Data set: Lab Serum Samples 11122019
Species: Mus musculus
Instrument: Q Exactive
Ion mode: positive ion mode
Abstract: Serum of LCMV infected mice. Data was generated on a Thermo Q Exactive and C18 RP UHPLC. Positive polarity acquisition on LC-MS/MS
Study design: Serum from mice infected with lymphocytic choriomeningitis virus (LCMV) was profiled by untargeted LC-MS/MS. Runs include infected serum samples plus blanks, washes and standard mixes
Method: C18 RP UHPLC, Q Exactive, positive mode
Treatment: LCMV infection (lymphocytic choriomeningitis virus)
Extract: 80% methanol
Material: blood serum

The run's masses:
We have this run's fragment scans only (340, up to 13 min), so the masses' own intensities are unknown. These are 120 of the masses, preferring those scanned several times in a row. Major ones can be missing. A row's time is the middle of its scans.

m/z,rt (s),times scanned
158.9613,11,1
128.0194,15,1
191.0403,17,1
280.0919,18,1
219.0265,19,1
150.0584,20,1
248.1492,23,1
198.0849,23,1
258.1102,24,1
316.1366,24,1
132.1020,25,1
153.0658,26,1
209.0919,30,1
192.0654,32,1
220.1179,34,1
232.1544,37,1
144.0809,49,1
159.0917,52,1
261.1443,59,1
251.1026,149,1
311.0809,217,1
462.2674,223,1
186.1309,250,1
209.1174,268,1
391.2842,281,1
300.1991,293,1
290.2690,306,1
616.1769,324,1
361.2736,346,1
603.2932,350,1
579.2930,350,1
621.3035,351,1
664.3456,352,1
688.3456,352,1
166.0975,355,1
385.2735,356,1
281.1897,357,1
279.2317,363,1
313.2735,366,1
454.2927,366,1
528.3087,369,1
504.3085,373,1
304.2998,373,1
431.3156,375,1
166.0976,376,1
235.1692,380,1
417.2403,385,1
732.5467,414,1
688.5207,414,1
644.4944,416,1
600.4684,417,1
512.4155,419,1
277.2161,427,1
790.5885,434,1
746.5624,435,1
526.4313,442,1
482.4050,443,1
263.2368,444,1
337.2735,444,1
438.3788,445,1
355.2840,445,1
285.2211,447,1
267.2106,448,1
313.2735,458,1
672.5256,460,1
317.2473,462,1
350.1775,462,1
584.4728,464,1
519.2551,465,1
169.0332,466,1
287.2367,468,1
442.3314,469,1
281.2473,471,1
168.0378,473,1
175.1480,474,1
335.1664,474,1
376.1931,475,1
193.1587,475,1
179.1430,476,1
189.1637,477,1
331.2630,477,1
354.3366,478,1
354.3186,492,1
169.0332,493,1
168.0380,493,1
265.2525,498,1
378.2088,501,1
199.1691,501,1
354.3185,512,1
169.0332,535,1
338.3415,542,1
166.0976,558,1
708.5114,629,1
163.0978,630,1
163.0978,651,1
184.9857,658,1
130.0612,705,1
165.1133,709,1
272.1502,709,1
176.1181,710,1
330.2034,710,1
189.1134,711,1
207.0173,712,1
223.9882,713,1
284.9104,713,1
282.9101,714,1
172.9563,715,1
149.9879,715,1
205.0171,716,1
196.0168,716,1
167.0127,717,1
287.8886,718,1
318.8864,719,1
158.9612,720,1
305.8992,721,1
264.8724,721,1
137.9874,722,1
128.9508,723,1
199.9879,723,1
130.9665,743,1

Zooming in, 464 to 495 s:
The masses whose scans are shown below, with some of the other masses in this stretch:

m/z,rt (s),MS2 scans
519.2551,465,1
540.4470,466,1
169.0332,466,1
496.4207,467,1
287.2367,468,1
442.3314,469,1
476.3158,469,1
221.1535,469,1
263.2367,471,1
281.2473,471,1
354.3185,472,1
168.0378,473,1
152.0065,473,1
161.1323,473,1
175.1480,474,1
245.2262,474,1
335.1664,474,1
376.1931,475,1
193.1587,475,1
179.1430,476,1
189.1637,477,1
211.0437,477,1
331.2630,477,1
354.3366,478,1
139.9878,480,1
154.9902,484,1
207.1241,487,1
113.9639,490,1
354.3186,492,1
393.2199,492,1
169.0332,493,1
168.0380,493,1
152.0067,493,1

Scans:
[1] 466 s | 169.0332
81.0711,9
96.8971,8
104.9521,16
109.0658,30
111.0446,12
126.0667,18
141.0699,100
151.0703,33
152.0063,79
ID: Tentative composition C3H6N4NaO3+.

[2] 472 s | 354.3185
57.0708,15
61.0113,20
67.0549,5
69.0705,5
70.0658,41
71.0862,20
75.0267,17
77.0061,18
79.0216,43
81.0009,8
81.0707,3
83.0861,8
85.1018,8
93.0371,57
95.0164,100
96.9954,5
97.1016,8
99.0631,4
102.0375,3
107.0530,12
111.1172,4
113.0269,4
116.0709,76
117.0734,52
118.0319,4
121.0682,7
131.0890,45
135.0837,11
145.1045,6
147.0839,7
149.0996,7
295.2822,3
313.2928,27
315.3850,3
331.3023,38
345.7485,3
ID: Low-mass fragments fit 116.0709 C5H10NO2+, 97.1016 C7H13+, 85.1018 C6H13+, 83.0861 C6H11+.

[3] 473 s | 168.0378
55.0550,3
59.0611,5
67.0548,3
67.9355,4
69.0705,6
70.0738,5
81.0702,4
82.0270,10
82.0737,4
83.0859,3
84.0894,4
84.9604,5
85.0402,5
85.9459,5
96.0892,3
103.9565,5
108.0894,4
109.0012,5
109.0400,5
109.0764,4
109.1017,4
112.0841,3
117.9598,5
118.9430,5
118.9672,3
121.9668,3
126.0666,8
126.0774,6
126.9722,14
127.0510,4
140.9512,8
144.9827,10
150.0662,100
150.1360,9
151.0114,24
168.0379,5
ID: Mass differences fit NH3 to 151.0114.

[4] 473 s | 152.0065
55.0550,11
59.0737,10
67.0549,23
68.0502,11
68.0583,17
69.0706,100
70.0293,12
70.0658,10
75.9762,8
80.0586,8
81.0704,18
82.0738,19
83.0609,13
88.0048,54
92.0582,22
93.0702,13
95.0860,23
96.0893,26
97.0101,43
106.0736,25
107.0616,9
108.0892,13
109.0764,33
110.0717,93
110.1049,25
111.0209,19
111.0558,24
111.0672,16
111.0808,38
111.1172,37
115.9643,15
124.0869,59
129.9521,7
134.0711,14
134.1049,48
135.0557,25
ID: Tentative composition C3H3N3NaO3+. This ion alone may not settle the call. Some main peaks are unassigned, so the spectrum may be mixed.

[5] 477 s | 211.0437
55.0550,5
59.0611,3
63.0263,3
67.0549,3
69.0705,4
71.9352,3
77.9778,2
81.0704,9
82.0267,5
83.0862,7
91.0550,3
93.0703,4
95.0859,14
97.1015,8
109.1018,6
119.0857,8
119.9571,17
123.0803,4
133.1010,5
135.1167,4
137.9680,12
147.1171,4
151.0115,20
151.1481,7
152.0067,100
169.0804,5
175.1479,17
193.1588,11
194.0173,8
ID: Low-mass fragments fit 119.0857 C9H11+, 81.0704 C6H9+. Formula candidates: C6H16BrN2O+ 0.09.

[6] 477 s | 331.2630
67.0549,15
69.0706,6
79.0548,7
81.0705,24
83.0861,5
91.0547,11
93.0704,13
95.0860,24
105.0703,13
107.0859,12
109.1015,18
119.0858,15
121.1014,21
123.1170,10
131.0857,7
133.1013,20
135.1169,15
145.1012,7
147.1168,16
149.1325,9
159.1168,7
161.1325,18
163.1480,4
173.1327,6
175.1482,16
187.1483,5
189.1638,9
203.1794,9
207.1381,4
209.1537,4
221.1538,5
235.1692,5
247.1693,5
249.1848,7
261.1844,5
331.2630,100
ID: A weak lead: FA 22:4;O, C22H36O3, [M+H-H2O]+.
Peak assignments:
67.0549 = C5H7+
69.0706 = C5H9+
79.0548 = C6H7+
81.0705 = C6H9+
83.0861 = C6H11+
91.0547 = C7H7+
93.0704 = C7H9+
95.0860 = C7H11+
105.0703 = C8H9+
107.0859 = C8H11+
109.1015 = C8H13+
119.0858 = C9H11+
121.1014 = C9H13+
123.1170 = C9H15+
131.0857 = C10H11+
133.1013 = C10H13+ (C12H22O2 lost)
135.1169 = C10H15+ (C12H20O2 lost)
145.1012 = C11H13+ (C11H22O2 lost)
147.1168 = C11H15+ (C11H20O2 lost)
149.1325 = C11H17+ (C11H18O2 lost)
159.1168 = C12H15+ (C10H20O2 lost)
161.1325 = C12H17+ (C10H18O2 lost)
163.1480 = C12H19+ (C10H16O2 lost)
173.1327 = C13H17+ (C9H18O2 lost)
175.1482 = C13H19+ (C9H16O2 lost)
187.1483 = C14H19+ (C8H16O2 lost)
189.1638 = C14H21+ (C8H14O2 lost)
203.1794 = C15H23+ (C7H12O2 lost)
207.1381 = C13H19O2+ (C9H16 lost)
209.1537 = C13H21O2+ (C9H14 lost)
221.1538 = C14H21O2+ (C8H14 lost)
235.1692 = C15H23O2+ (C7H12 lost)
247.1693 = C16H23O2+ (C6H12 lost)
249.1848 = C16H25O2+ (C6H10 lost)
261.1844 = C17H25O2+ (C5H10 lost)
331.2630 = precursor

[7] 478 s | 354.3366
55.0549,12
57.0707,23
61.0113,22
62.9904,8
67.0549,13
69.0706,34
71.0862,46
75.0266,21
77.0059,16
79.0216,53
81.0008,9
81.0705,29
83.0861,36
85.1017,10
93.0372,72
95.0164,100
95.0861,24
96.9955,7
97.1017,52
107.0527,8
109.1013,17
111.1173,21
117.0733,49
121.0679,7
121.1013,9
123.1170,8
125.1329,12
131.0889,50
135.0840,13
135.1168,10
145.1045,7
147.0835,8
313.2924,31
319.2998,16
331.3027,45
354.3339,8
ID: Tentative composition C22H44NO2+. Some main peaks are unassigned, so the spectrum may be mixed.

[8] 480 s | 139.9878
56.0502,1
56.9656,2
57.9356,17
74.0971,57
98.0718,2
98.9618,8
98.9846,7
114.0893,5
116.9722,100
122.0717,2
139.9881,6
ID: Reads as inorganic or metal-containing ion.

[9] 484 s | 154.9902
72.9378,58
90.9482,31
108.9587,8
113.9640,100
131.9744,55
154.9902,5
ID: Reads as inorganic or metal-containing ion.

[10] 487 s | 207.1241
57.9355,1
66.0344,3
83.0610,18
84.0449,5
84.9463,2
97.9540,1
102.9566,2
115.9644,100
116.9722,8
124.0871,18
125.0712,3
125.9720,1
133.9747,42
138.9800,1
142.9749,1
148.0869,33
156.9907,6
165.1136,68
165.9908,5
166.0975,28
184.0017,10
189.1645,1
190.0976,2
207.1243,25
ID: Composition C10H15N4O+; not identified further.
Peak assignments:
83.0610 = C4H7N2+ (C6H8N2O lost)
84.0449 = C4H6NO+ (C6H9N3 lost)
124.0871 = C6H10N3+ (C4H5NO lost)
148.0869 = C8H10N3+ (C2H5NO lost)
165.1136 = C8H13N4+ (C2H2O lost)
166.0975 = C8H12N3O+ (C2H3N lost)
207.1243 = precursor

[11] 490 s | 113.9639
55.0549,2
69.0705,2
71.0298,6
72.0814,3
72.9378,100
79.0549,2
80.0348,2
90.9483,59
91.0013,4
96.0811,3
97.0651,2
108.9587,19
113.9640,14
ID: Probably not a sample metabolite as such: iron adduct ion, FeC2H4NO+.

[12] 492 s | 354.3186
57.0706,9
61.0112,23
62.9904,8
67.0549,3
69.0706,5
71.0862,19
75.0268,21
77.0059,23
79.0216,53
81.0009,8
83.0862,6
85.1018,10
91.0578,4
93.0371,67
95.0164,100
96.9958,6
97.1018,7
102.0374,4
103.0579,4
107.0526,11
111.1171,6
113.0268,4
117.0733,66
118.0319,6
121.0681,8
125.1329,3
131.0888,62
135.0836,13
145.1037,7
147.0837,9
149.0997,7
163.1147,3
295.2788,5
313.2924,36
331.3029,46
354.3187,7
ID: Low-mass fragments fit 111.1171 C8H15+, 97.1018 C7H13+, 85.1018 C6H13+.

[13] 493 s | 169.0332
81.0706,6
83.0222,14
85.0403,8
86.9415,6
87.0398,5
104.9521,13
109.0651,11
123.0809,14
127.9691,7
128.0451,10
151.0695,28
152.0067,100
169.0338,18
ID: Likely Triuret, NC(=O)NC(=O)NC(N)=O (C3H6N4O3, [M+Na]+). Likely class: Organic carbonic acids and derivatives.
Peak assignments:
85.0403 = C3H5N2O+ (HN2NaO2 lost)
152.0067 = C3H3N3NaO3+ (NH3 lost)
169.0338 = precursor
Possible structures for C3H6N4O3 [M+Na]+ (probability):
Triuret, NC(=O)NC(=O)NC(N)=O 0.76
other 0.24

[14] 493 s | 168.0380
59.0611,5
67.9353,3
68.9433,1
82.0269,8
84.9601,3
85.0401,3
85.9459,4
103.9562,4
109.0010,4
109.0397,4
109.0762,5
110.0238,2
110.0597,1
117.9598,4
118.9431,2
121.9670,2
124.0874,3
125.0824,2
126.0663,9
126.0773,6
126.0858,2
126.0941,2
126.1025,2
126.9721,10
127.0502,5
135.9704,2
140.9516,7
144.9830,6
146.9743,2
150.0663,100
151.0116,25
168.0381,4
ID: Mass differences fit NH3 to 151.0116.

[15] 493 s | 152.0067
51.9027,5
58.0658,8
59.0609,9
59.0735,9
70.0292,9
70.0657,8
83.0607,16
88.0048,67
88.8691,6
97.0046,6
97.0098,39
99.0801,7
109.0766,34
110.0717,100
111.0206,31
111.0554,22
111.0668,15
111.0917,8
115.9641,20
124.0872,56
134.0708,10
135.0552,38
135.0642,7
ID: Composition C3H3N3NaO3+; not identified further. This ion alone may not settle the call.

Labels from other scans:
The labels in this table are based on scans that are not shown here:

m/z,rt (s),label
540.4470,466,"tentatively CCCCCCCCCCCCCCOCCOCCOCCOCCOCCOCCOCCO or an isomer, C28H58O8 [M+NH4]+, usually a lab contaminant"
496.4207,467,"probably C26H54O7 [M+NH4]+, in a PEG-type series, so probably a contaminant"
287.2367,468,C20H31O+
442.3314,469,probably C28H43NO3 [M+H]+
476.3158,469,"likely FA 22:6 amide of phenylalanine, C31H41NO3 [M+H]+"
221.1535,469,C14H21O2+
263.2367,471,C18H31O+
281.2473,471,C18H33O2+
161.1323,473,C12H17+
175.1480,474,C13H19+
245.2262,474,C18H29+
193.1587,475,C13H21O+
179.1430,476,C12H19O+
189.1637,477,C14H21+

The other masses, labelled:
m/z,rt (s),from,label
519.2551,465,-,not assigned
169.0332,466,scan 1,tentatively C3H6N4NaO3+
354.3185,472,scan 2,not assigned
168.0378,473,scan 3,not assigned
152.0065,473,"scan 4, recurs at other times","tentatively C3H3N3NaO3+ (the spectrum may be mixed) (perhaps background, or a peak's tail)"
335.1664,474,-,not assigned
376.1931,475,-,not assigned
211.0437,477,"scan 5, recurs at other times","not assigned (perhaps background, or a peak's tail)"
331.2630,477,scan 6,"tentatively FA 22:4;O, C22H36O3 [M+H-H2O]+"
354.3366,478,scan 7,tentatively C22H44NO2+ (the spectrum may be mixed)
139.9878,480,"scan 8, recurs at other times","probably an inorganic or metal-containing ion (perhaps background, or a peak's tail)"
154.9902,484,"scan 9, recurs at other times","probably an inorganic or metal-containing ion (perhaps background, or a peak's tail)"
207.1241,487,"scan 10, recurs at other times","C10H15N4O+ (perhaps background, or a peak's tail)"
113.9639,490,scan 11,probably an iron adduct ion
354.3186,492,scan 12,not assigned
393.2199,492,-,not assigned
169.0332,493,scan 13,"likely Triuret, C3H6N4O3 [M+Na]+"
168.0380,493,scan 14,not assigned
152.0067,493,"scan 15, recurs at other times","probably C3H3N3NaO3+ (perhaps background, or a peak's tail)"